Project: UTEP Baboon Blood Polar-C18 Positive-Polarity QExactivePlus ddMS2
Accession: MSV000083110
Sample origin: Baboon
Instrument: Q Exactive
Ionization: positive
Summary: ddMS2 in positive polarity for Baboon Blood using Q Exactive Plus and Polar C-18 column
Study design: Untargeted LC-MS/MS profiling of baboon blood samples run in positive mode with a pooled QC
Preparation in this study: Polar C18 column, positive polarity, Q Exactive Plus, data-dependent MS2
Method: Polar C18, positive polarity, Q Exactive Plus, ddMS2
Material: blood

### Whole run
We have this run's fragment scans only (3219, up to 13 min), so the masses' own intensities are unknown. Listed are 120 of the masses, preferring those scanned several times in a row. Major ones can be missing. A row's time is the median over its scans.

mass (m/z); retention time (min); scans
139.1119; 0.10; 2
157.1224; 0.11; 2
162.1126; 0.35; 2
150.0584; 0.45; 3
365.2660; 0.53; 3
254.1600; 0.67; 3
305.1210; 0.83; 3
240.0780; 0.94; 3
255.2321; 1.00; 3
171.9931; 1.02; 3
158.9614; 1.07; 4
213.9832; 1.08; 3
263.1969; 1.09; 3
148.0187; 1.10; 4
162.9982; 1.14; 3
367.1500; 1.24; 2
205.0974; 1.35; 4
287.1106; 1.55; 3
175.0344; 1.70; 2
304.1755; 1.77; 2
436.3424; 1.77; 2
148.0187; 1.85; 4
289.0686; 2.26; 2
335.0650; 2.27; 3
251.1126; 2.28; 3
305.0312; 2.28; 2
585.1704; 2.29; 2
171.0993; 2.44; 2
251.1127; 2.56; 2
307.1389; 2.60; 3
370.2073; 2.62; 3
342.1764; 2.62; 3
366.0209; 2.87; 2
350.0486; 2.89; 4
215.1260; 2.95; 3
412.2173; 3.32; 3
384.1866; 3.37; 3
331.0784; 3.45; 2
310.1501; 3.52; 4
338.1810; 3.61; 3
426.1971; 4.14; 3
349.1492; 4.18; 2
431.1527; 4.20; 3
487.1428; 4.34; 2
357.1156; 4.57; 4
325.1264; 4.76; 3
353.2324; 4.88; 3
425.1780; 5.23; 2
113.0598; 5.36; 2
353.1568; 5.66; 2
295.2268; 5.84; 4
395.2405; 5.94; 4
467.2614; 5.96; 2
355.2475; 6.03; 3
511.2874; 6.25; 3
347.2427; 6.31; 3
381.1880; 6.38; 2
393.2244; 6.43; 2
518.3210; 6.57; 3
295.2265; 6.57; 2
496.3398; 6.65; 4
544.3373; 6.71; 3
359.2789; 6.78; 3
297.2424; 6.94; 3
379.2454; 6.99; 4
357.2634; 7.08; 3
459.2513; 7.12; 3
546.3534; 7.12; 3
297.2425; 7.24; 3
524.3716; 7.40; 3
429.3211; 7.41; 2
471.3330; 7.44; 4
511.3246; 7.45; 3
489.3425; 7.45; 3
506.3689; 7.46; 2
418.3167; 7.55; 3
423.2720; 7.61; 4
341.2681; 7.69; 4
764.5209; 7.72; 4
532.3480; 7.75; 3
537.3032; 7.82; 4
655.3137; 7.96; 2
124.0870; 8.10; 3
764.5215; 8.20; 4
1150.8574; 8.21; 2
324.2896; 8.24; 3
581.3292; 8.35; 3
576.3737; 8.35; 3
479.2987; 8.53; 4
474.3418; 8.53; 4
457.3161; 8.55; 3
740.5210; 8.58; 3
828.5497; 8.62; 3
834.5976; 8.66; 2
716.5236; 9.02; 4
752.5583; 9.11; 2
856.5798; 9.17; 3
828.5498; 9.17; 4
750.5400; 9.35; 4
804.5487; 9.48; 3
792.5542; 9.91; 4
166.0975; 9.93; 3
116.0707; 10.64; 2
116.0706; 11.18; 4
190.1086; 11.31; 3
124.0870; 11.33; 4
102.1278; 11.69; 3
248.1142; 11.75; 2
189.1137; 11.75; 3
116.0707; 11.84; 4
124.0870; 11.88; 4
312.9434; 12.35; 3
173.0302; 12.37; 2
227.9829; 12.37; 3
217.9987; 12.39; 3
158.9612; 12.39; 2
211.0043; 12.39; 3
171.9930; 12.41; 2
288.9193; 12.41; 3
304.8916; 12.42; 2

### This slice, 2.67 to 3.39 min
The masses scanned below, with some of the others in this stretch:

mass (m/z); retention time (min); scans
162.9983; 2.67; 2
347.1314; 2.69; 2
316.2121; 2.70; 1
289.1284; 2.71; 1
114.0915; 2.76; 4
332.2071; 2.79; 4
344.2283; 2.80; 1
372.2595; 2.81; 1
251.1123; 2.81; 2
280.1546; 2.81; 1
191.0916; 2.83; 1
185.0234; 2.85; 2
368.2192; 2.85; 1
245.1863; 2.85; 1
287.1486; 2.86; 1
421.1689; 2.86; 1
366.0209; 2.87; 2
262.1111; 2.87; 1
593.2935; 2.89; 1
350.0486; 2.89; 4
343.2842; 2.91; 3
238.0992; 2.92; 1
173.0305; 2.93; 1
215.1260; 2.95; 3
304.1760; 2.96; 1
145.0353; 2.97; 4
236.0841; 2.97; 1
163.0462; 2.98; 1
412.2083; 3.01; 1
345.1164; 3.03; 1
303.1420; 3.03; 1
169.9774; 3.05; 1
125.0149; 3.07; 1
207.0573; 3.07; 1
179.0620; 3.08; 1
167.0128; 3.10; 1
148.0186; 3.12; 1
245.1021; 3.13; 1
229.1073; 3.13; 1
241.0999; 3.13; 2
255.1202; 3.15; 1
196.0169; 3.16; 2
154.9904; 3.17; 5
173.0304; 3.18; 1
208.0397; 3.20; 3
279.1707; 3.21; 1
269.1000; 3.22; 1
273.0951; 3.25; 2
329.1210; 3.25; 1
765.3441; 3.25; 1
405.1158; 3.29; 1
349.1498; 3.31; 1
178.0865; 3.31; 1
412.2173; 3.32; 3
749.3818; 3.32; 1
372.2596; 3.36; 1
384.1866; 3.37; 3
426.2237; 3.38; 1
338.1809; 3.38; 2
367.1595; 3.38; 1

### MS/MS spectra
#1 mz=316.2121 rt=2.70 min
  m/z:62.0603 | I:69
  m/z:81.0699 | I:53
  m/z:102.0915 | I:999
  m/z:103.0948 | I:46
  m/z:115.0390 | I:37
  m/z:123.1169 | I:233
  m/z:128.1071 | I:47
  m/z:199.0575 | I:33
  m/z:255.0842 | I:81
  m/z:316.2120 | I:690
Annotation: Likely formula C16H29NO5 ([M+H]+, ion C16H30NO5+). (p = 0.90). Class: Fatty Acyls.
Chance of each structure for C16H29NO5 [M+H]+: COC(=O)CCC(=O)OCCN1C(C)(C)CC(O)CC1(C)C 0.11; CC1(C)CC(OC(=O)CCCC(=O)O)CC(C)(C)N1CCO (in silico) 0.03; COC(=O)CCC(=O)OC1CC(C)(C)N(CCO)C(C)(C)C1 (in silico) 0.03; other 0.83
Annotated peaks: m/z 316.2120 C16H30NO5+ (precursor); m/z 128.1071 C7H14NO+ loss of C9H16O4; m/z 123.1169 C9H15+ loss of C7H15NO5; m/z 102.0915 C5H12NO+; m/z 81.0699 C6H9+; m/z 62.0603 C2H8NO+

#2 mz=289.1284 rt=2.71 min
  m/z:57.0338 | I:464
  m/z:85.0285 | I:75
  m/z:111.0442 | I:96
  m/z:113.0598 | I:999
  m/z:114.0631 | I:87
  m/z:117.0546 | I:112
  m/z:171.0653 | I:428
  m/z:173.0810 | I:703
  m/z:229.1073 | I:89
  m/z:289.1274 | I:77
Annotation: Best ion formula, uncertain: C13H21O7+. (p = 0.69).
Annotated peaks: m/z 289.1274 C13H21O7+ (precursor); m/z 229.1073 C11H17O5+ loss of C2H4O2; m/z 173.0810 C8H13O4+ loss of C5H8O3; m/z 171.0653 C8H11O4+ loss of C5H10O3; m/z 117.0546 C5H9O3+ loss of C8H12O4; m/z 113.0598 C6H9O2+ loss of C7H12O5; m/z 111.0442 C6H7O2+ loss of C7H14O5; m/z 85.0285 C4H5O2+; m/z 57.0338 C3H5O+

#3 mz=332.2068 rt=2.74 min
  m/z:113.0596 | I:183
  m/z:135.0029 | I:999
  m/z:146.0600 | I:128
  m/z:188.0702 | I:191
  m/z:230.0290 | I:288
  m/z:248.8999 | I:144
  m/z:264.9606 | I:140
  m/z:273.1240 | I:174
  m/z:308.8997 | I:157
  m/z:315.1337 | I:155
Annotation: Best ion formula, uncertain: C16H30NO6+. This spectrum alone may not be enough to confirm it. Some main peaks are unassigned, so the spectrum may be mixed.

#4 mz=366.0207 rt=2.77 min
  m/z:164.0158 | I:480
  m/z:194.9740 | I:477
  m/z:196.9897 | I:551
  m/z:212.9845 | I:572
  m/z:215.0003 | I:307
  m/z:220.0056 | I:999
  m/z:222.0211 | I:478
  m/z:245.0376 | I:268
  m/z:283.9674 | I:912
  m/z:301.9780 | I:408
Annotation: Likely iron adduct ion: FeC13H16N3O4S+. (p = 0.84)

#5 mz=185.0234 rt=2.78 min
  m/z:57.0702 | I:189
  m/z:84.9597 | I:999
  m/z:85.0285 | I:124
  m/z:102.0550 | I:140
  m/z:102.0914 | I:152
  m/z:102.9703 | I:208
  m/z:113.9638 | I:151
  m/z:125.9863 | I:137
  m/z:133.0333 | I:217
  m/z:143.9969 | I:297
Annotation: No formula scored well. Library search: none.

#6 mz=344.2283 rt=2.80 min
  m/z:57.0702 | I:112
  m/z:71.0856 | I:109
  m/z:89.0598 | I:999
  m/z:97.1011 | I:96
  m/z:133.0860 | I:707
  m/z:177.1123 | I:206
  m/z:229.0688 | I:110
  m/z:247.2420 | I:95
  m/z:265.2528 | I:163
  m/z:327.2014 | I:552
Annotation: Likely heptaethylene glycol, OCCOCCOCCOCCOCCOCCOCCO (C14H30O8, [M+NH4]+). (p = 0.90). Class: Organooxygen compounds.
Chance of each structure for C14H30O8 [M+NH4]+: heptaethylene glycol, OCCOCCOCCOCCOCCOCCOCCO 0.90; other 0.10
Annotated peaks: m/z 327.2014 C14H31O8+ loss of NH3; m/z 177.1123 C8H17O4+ (*CCOCCOCCOCCO); m/z 133.0860 C6H13O3+ (*CCOCCOCCO); m/z 97.1011 C7H13+; m/z 89.0598 C4H9O2+ (*CCOCCO); m/z 71.0856 C5H11+; m/z 57.0702 C4H9+

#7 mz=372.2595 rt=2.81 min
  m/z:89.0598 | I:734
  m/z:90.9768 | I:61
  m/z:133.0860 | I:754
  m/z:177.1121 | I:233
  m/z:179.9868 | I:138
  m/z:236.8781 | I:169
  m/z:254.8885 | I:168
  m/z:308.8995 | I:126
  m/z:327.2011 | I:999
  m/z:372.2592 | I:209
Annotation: Best ion formula, uncertain: C16H38NO8+. (p = 0.72).
Chance of each structure for C16H34O8 [M+NH4]+: CCOCCOCCOCCOCCOCCOCCOCCO 0.48; other 0.52
Annotated peaks: m/z 372.2592 C16H38NO8+ (precursor); m/z 327.2011 C14H31O8+ loss of C2H7N; m/z 177.1121 C8H17O4+; m/z 133.0860 C6H13O3+; m/z 89.0598 C4H9O2+

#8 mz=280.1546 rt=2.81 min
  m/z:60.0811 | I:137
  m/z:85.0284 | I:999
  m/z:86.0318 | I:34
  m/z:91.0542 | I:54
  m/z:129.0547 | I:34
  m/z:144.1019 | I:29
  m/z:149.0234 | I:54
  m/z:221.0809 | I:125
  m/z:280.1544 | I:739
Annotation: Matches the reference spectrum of Phenylacetyl-carnitine. Formula C15H22NO4, ion [M]+, structure C[N+](C)(C)CC(CC(=O)O)OC(=O)Cc1ccccc1. No standard was run, so an isomer is possible.
Annotated peaks: m/z 280.1544 C15H22NO4+ (precursor); m/z 221.0809 C12H13O4+ (*CC(CC(=O)O)OC(=O)Cc1ccccc1); m/z 144.1019 C7H14NO2+ loss of C8H8O2; m/z 91.0542 C7H7+ benzyl/tropylium; m/z 85.0284 C4H5O2+ acylcarnitine marker; m/z 60.0811 C3H10N+ protonated trimethylamine

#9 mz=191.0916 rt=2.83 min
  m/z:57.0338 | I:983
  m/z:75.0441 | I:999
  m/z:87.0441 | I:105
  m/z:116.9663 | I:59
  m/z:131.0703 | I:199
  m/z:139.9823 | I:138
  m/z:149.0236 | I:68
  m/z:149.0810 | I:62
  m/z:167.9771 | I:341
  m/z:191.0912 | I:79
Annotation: Likely formula C8H14O5 ([M+H]+, ion C8H15O5+). (p = 0.78).
Annotated peaks: m/z 191.0912 C8H15O5+ (precursor); m/z 149.0810 C6H13O4+ loss of C2H2O; m/z 131.0703 C6H11O3+ loss of C2H4O2; m/z 87.0441 C4H7O2+ loss of C4H8O3; m/z 75.0441 C3H7O2+ loss of C5H8O3; m/z 57.0338 C3H5O+ loss of C5H10O4

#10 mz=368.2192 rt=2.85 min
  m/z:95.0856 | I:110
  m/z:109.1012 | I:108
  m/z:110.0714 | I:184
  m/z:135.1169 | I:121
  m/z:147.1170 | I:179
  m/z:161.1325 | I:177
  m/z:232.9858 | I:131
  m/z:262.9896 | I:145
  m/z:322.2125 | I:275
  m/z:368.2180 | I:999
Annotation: Fragments with one fitting formula: 161.1325 C12H17+, 147.1170 C11H15+, 135.1169 C10H15+, 110.0714 C5H8N3+, 109.1012 C8H13+, 95.0856 C7H11+. Often a marker: 110.0714 (histidine immonium); isomers are possible. Ranked ion formulas (unconfirmed): C18H30N3O5+, score 0.16. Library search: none.

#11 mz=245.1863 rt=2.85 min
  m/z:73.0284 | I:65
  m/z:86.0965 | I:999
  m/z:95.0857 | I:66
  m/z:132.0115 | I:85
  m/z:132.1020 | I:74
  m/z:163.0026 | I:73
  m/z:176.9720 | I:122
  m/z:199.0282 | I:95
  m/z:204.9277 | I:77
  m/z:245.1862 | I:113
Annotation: Likely formula C12H24N2O3 ([M+H]+, ion C12H25N2O3+). (p = 0.87). Class: Carboxylic acids and derivatives.
Chance of each structure for C12H24N2O3 [M+H]+: Leucylleucine, CC(C)CC(N)C(=O)NC(CC(C)C)C(=O)O 0.28; H-Leu-Ile-OH, CCC(C)C(NC(=O)C(N)CC(C)C)C(=O)O 0.07; 2-[[(2S)-2-amino-4-methylpentanoyl]amino]hexanoic acid, CCCCC(NC(=O)C(N)CC(C)C)C(=O)O 0.05; other 0.60
Annotated peaks: m/z 245.1862 C12H25N2O3+ (precursor); m/z 132.1020 C6H14NO2+ loss of C6H11NO; m/z 95.0857 C7H11+ loss of C5H14N2O3; m/z 86.0965 C5H12N+ loss of C7H13NO3; m/z 73.0284 C3H5O2+ loss of C9H20N2O

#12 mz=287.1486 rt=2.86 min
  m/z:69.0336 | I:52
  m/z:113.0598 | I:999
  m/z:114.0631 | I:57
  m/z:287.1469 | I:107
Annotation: [M+H]+ of C14H22O6; a weak lead is C=C(C)C(=O)OCCOCCOCCOC(=O)C(=C)C or something close to it. (p = 0.52).
Chance of each structure for C14H22O6 [M+H]+: C=C(C)C(=O)OCCOCCOCCOC(=O)C(=C)C 0.40; other 0.60
Annotated peaks: m/z 287.1469 C14H23O6+ (precursor); m/z 113.0598 C6H9O2+ loss of C8H14O4; m/z 69.0336 C4H5O+

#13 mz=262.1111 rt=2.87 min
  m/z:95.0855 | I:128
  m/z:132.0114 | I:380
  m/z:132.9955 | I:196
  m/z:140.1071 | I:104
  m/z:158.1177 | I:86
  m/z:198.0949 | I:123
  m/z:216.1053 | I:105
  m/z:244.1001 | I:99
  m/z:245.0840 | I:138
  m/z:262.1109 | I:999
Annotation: Likely formula C11H19NO4S ([M+H]+, ion C11H20NO4S+). (p = 0.92). Class: Carboxylic acids and derivatives.
Chance of each structure for C11H19NO4S [M+H]+: O=C(O)CCCCCCC1NC(C(=O)O)CS1 (in silico) 0.18; other 0.82
Annotated peaks: m/z 262.1109 C11H20NO4S+ (precursor); m/z 245.0840 C11H17O4S+ loss of NH3; m/z 244.1001 C11H18NO3S+ loss of H2O; m/z 216.1053 C10H18NO2S+ loss of CH2O2; m/z 198.0949 C10H16NOS+ loss of CH2O2 + H2O; m/z 158.1177 C8H16NO2+ loss of C3H4O2S; m/z 140.1071 C8H14NO+ loss of C3H6O3S; m/z 132.9955 C4H5O3S+ loss of C7H15NO; m/z 132.0114 C4H6NO2S+ loss of C7H14O2; m/z 95.0855 C7H11+ loss of C4H9NO4S

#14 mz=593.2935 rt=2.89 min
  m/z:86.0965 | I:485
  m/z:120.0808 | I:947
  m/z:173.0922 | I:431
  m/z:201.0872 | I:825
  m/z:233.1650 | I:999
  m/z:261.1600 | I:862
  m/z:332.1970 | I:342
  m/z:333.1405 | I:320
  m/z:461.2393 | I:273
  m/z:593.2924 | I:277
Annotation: Best ion formula, uncertain: C27H41N6O9+. (p = 0.77).
Chance of each structure for C27H40N6O9 [M+H]+: CC(C)CC(NC(=O)C(C)NC(=O)C(N)CC(N)=O)C(=O)NC(Cc1ccccc1)C(=O)NC(CCC(=O)O)C(=O)O 0.07; CCC(C)C(NC(=O)C(N)Cc1ccccc1)C(=O)NC(C)C(=O)NC(CC(N)=O)C(=O)NC(CCC(=O)O)C(=O)O (in silico) 0.04; CC(C)CC(NC(=O)C(N)Cc1ccccc1)C(=O)NC(C)C(=O)NC(CC(N)=O)C(=O)NC(CCC(=O)O)C(=O)O (in silico) 0.03; other 0.86
Annotated peaks: m/z 593.2924 C27H41N6O9+ (precursor); m/z 461.2393 C23H33N4O6+ loss of C4H8N2O3; m/z 333.1405 C12H21N4O7+; m/z 332.1970 C18H26N3O3+; m/z 261.1600 C15H21N2O2+; m/z 233.1650 C14H21N2O+; m/z 201.0872 C8H13N2O4+; m/z 173.0922 C7H13N2O3+; m/z 120.0808 C8H10N+; m/z 86.0965 C5H12N+

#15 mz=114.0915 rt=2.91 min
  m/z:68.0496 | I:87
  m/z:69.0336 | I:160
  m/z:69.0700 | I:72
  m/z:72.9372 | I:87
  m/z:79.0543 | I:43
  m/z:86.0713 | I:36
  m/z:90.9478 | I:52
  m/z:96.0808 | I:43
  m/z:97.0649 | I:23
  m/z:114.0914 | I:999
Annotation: Tentatively Caprolactam, OC1=NCCCCC1 (C6H11NO, [M+H]+). (p = 0.66).
Chance of each structure: Caprolactam, OC1=NCCCCC1 as [M+H]+ 0.66; Aminocaproic acid, NCCCCCC(=O)O as [M+H-H2O]+ 0.04; other 0.30
Annotated peaks: m/z 114.0914 C6H12NO+ (precursor); m/z 97.0649 C6H9O+ loss of NH3; m/z 96.0808 C6H10N+ loss of H2O; m/z 79.0543 C6H7+ loss of H2O + NH3; m/z 69.0700 C5H9+ loss of CH3NO; m/z 69.0336 C4H5O+ loss of C2H7N; m/z 68.0496 C4H6N+ loss of C2H6O

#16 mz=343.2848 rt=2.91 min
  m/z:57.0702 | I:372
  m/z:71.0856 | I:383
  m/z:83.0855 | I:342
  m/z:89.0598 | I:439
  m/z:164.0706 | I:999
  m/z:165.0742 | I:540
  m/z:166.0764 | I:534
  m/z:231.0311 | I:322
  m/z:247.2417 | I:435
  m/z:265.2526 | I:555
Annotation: Best ion formula, uncertain: C20H39O4+. (p = 0.84).
Annotated peaks: m/z 265.2526 C18H33O+ loss of C2H6O3; m/z 247.2417 C18H31+; m/z 83.0855 C6H11+; m/z 71.0856 C5H11+; m/z 57.0702 C4H9+

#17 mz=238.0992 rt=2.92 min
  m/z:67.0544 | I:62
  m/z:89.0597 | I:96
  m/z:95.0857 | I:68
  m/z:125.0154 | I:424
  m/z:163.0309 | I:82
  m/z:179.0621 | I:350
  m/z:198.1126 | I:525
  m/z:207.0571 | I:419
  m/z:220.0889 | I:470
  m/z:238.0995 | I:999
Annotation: Likely Ketamine, CNC1(c2ccccc2Cl)CCCCC1=O (C13H16ClNO, [M+H]+). (p = 0.83). Class: Benzene and substituted derivatives.
Chance of each structure for C13H16ClNO [M+H]+: Ketamine, CNC1(c2ccccc2Cl)CCCCC1=O 0.83; 1-(2-Chloro-N-methylbenzimidoyl)cyclopentanol, CN=C(c1ccccc1Cl)C1(O)CCCC1 0.05; 1-(2-chlorophenyl)-2-methyliminocyclohexan-1-ol, CN=C1CCCCC1(O)c1ccccc1Cl 0.04; other 0.08
Annotated peaks: m/z 238.0995 C13H17ClNO+ (precursor); m/z 220.0889 C13H15ClN+ loss of H2O; m/z 207.0571 C12H12ClO+ loss of CH5N; m/z 179.0621 C11H12Cl+ loss of C2H5NO; m/z 163.0309 C10H8Cl+ loss of C3H9NO; m/z 125.0154 C7H6Cl+ chlorobenzyl; m/z 95.0857 C7H11+ loss of C6H6ClNO; m/z 67.0544 C5H7+ loss of C8H10ClNO

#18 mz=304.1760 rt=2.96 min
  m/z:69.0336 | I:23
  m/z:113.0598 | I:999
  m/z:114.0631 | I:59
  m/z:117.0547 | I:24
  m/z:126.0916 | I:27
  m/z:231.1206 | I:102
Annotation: Likely formula C14H22O6 ([M+NH4]+, ion C14H26NO6+). (p = 0.88). Class: Carboxylic acids and derivatives.
Chance of each structure for C14H22O6 [M+NH4]+: C=C(C)C(=O)OCCOCCOCCOC(=O)C(=C)C 0.60; other 0.40
Annotated peaks: m/z 113.0598 C6H9O2+ loss of C8H17NO4

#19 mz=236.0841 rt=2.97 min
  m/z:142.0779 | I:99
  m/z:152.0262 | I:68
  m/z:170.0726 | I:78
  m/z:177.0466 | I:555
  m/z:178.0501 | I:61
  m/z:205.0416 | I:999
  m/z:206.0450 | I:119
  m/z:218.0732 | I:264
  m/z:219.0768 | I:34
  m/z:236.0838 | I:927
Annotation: Tentatively 6-(2-chlorophenyl)-6-(methylamino)cyclohex-2-en-1-one, CNC1(c2ccccc2Cl)CCC=CC1=O (C13H14ClNO, [M+H]+). (p = 0.53). Class: Benzene and substituted derivatives.
Chance of each structure for C13H14ClNO [M+H]+: 6-(2-chlorophenyl)-6-(methylamino)cyclohex-2-en-1-one, CNC1(c2ccccc2Cl)CCC=CC1=O 0.53; other 0.47
Annotated peaks: m/z 236.0838 C13H15ClNO+ (precursor); m/z 218.0732 C13H13ClN+ loss of H2O; m/z 205.0416 C12H10ClO+ loss of CH5N; m/z 177.0466 C11H10Cl+ loss of C2H5NO; m/z 170.0726 C9H13ClN+ loss of C4H2O; m/z 152.0262 C8H7ClN+ loss of C5H8O

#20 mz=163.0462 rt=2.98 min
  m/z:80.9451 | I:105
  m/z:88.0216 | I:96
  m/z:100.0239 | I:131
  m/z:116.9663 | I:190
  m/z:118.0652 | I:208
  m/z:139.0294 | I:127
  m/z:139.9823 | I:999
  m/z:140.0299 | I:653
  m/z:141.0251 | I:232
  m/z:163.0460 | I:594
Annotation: Fragments with one fitting formula: 118.0652 C8H8N+. No formula scored well. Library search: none.

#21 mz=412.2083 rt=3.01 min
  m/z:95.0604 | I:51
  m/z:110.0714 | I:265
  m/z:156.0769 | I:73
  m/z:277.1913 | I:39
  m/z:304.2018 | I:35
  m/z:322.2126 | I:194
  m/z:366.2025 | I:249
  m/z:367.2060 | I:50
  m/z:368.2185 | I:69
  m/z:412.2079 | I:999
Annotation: Mass differences fit CO2 to 368.2185, CH2O2 to 366.2025. Ranked ion formulas (unconfirmed): C19H30N3O7+, score 0.88. If right, neutral C19H29N3O7, [M+H]+. If C19H30N3O7+: assigned product ions: 368.2185 C18H30N3O5+, 366.2025 C18H28N3O5+, 322.2126 C17H28N3O3+, 304.2018 C17H26N3O2+, 277.1913 C16H25N2O2+, 156.0769 C6H10N3O2+, 110.0714 C5H8N3+, 95.0604 C5H7N2+. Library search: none.

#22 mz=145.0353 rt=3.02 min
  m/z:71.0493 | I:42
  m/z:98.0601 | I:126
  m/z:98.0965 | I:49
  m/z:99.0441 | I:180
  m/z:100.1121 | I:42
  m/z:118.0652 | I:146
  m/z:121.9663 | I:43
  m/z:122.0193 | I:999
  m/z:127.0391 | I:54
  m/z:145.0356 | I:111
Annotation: Fragments with one fitting formula: 99.0441 C5H7O2+. No formula scored well. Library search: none.

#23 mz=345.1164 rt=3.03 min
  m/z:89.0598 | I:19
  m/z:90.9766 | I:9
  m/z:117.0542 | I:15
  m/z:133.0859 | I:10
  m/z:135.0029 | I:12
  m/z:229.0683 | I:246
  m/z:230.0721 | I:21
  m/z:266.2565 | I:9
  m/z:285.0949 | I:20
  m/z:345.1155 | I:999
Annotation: Fragments with one fitting formula: 117.0542 C5H9O3+, 89.0598 C4H9O2+. Ranked ion formulas (unconfirmed): C19H21O4S+, score 0.16. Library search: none.

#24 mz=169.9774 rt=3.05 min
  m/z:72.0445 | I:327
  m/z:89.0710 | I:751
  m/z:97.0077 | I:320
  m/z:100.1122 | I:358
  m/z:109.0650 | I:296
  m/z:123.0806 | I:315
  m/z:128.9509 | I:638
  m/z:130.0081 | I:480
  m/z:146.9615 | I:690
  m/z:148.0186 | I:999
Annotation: No formula scored well. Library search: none.

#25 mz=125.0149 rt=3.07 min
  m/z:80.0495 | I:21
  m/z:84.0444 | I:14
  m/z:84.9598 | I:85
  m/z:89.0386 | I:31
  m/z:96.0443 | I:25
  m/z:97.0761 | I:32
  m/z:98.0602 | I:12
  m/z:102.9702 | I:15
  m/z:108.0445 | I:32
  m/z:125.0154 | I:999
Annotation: The ion is C7H6Cl+. May be an in-source fragment.

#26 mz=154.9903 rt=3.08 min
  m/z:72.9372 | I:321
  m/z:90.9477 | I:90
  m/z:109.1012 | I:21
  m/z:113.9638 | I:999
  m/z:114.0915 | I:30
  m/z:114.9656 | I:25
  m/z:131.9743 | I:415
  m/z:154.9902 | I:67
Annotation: Likely inorganic or metal-containing ion. (p = 0.80)

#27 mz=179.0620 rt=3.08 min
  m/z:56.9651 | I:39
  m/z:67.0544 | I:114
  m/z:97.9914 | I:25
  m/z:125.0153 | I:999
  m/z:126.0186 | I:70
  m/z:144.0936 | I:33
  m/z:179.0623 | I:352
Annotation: Best ion formula, uncertain: C11H12Cl+. May be an in-source fragment. (p = 0.84).
Annotated peaks: m/z 179.0623 C11H12Cl+ (precursor); m/z 125.0153 C7H6Cl+ loss of C4H6; m/z 67.0544 C5H7+ loss of C6H5Cl

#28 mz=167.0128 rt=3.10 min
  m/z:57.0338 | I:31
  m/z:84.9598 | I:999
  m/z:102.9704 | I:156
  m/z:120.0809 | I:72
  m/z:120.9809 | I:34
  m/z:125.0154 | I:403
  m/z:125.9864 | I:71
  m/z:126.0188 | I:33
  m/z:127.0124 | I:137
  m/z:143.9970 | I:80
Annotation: Likely calcium adduct ion: CaC5H7N2O2+. (p = 0.62)

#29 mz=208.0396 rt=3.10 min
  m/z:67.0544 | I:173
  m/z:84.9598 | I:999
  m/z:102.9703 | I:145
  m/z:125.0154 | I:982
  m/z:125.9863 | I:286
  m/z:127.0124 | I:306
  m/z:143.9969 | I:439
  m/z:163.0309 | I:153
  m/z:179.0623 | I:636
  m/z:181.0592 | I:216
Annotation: Likely calcium adduct ion: CaC7H10N3O2+. (p = 0.54)

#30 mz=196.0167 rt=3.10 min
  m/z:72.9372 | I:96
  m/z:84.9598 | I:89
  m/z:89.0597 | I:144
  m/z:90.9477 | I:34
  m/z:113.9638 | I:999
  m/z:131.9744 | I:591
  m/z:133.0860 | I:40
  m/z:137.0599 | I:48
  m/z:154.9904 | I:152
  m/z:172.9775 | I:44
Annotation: Likely iron adduct ion: FeC6H10N3O+. (p = 0.73)

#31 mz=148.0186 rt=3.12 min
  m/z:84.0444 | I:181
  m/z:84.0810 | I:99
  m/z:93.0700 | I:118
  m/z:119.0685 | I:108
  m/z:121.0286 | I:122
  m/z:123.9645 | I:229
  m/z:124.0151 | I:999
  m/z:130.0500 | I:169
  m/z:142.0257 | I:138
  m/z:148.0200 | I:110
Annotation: No formula scored well. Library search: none.

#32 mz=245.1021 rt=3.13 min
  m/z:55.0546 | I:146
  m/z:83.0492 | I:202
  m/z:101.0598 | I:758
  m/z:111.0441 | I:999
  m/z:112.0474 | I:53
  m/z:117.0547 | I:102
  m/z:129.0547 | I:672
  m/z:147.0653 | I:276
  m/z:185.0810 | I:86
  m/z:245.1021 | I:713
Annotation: Likely formula C11H16O6 ([M+H]+, ion C11H17O6+). (p = 0.76).
Annotated peaks: m/z 245.1021 C11H17O6+ (precursor); m/z 185.0810 C9H13O4+ loss of C2H4O2; m/z 147.0653 C6H11O4+ loss of C5H6O2; m/z 129.0547 C6H9O3+ loss of C5H8O3; m/z 117.0547 C5H9O3+ loss of C6H8O3; m/z 111.0441 C6H7O2+ loss of C5H10O4; m/z 101.0598 C5H9O2+ loss of C6H8O4; m/z 83.0492 C5H7O+ loss of C6H10O5; m/z 55.0546 C4H7+ loss of C7H10O6

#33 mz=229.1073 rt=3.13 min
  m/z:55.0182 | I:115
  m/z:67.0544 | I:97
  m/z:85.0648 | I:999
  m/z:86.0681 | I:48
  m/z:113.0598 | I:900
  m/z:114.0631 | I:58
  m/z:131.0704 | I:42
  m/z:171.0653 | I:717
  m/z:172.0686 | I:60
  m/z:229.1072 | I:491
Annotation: Best ion formula, uncertain: C11H17O5+. (p = 0.73).
Annotated peaks: m/z 229.1072 C11H17O5+ (precursor); m/z 171.0653 C8H11O4+ loss of C3H6O; m/z 131.0704 C6H11O3+ loss of C5H6O2; m/z 113.0598 C6H9O2+ loss of C5H8O3; m/z 85.0648 C5H9O+ loss of C6H8O4; m/z 67.0544 C5H7+ loss of C6H10O5; m/z 55.0182 C3H3O+ loss of C8H14O4

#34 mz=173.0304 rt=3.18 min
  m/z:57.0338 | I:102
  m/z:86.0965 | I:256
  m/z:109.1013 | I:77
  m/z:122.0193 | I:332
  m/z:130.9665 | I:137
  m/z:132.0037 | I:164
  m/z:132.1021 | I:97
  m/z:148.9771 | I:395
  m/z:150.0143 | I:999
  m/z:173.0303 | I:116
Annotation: No formula scored well. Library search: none.

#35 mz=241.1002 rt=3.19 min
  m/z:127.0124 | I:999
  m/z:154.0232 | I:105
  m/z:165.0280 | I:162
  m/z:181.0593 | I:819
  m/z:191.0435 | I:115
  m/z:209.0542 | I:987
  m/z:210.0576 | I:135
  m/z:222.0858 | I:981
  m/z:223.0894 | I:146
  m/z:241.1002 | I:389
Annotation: No formula scored well. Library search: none.

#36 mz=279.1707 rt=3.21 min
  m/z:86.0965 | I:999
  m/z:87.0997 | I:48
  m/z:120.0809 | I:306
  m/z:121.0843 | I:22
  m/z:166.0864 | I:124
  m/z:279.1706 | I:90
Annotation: [M+H]+ of C15H22N2O3; a weak lead is H-Leu-Phe-OH, CC(C)CC(N)C(=O)NC(Cc1ccccc1)C(=O)O or something close to it. (p = 0.53). Class: Carboxylic acids and derivatives.
Annotated peaks: m/z 279.1706 C15H23N2O3+ (precursor); m/z 166.0864 C9H12NO2+ loss of C6H11NO; m/z 120.0809 C8H10N+ loss of C7H13NO3; m/z 86.0965 C5H12N+ loss of C10H11NO3

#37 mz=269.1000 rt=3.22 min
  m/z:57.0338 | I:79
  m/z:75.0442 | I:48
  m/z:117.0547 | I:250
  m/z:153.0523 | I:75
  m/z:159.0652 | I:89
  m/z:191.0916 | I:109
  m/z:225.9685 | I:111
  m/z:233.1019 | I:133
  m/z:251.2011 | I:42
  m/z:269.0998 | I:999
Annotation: Fragments with one fitting formula: 117.0547 C5H9O3+, 75.0442 C3H7O2+, 57.0338 C3H5O+. No formula scored well. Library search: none.

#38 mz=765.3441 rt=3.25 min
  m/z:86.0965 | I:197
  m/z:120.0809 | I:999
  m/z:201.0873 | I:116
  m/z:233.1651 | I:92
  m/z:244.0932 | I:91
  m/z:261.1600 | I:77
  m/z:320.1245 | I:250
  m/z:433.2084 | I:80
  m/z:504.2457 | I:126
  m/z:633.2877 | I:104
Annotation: Fragments with one fitting formula: 120.0809 C8H10N+, 86.0965 C5H12N+. Often a marker: 120.0809 (phenylalanine immonium), 86.0965 (leucine or isoleucine immonium); isomers are possible. No formula scored well. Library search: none.

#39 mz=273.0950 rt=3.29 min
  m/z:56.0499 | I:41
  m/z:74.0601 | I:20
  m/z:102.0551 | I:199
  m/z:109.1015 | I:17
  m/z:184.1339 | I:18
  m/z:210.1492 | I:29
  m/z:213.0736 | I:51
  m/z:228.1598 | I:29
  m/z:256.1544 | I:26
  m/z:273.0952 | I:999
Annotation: The ion is C10H18NaO7+. This scan alone may not settle the call.

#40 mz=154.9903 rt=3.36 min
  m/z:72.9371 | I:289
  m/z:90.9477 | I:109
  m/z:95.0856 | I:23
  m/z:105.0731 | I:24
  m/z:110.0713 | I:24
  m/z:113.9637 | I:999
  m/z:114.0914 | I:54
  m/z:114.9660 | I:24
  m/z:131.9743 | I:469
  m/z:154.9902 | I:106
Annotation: Likely inorganic or metal-containing ion. (p = 0.80)

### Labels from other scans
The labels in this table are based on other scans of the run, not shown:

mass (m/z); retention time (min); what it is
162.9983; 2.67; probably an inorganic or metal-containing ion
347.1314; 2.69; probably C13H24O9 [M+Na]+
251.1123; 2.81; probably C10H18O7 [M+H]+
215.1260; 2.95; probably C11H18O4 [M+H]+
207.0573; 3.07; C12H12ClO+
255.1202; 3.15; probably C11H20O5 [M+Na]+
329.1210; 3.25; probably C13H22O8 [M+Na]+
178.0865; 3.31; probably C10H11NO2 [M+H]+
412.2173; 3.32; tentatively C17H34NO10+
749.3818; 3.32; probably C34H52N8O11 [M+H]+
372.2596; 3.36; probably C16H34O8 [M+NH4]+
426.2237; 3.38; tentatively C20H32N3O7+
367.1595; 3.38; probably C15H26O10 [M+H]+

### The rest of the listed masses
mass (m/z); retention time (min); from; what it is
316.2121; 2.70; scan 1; probably C16H29NO5 [M+H]+
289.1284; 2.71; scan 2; tentatively C13H21O7+
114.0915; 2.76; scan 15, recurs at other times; tentatively Caprolactam, C6H11NO [M+H]+, usually a lab contaminant (perhaps background, or a peak's tail)
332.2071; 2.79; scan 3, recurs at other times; tentatively C16H30NO6+ (the spectrum may be mixed) (perhaps background, or a peak's tail)
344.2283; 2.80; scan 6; likely heptaethylene glycol, C14H30O8 [M+NH4]+, usually a lab contaminant
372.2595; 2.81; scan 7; tentatively C16H38NO8+
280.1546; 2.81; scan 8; putatively Phenylacetyl-carnitine, C15H22NO4 [M]+
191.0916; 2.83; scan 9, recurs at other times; probably C8H14O5 [M+H]+ (perhaps background, or a peak's tail)
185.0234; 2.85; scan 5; unknown
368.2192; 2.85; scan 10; unknown
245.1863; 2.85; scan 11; probably C12H24N2O3 [M+H]+
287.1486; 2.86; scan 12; tentatively C=C(C)C(=O)OCCOCCOCCOC(=O)C(=C)C or an isomer, C14H22O6 [M+H]+, usually a lab contaminant
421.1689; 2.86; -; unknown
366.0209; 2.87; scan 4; probably an iron adduct ion
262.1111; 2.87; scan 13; probably C11H19NO4S [M+H]+
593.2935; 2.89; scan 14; tentatively C27H41N6O9+
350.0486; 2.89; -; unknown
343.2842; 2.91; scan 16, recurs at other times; tentatively C20H39O4+ (perhaps background, or a peak's tail)
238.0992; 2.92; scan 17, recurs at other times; likely Ketamine, C13H16ClNO [M+H]+ (perhaps background, or a peak's tail)
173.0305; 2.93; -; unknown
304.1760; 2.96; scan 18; probably C14H22O6 [M+NH4]+
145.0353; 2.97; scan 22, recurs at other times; unknown (perhaps background, or a peak's tail)
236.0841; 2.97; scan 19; tentatively 6-(2-chlorophenyl)-6-(methylamino)cyclohex-2-en-1-one, C13H14ClNO [M+H]+
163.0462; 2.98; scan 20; unknown
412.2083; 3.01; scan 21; unknown
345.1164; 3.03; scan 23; unknown
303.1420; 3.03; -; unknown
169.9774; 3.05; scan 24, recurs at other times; unknown (perhaps background, or a peak's tail)
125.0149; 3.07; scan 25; probably C7H6Cl+
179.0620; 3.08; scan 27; tentatively C11H12Cl+
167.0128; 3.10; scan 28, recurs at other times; probably a calcium adduct ion (perhaps background, or a peak's tail)
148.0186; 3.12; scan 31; unknown
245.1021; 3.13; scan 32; probably C11H16O6 [M+H]+
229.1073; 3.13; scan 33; tentatively C11H17O5+
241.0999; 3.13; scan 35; unknown
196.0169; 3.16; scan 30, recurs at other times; probably an iron adduct ion (perhaps background, or a peak's tail)
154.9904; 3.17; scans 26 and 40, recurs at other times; probably an inorganic or metal-containing ion (perhaps background, or a peak's tail)
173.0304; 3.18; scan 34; unknown
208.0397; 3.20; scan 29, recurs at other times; probably a calcium adduct ion (perhaps background, or a peak's tail)
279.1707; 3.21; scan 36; tentatively H-Leu-Phe-OH or an isomer, C15H22N2O3 [M+H]+
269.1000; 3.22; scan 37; unknown
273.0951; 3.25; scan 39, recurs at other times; probably C10H18NaO7+ (perhaps background, or a peak's tail)
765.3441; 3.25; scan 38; unknown
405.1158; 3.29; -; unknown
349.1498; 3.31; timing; probably [M+H-H2O]+ of the molecule that gives 367.1595 (C15H26O10)
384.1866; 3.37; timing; probably [M+NH4]+ of the molecule that gives 367.1595 (C15H26O10)
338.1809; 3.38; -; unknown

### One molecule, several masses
- At 3.38 min, 3 masses probably come from one molecule, C15H26O10: 367.1595 [M+H]+, 384.1866 [M+NH4]+ and 349.1498 [M+H-H2O]+.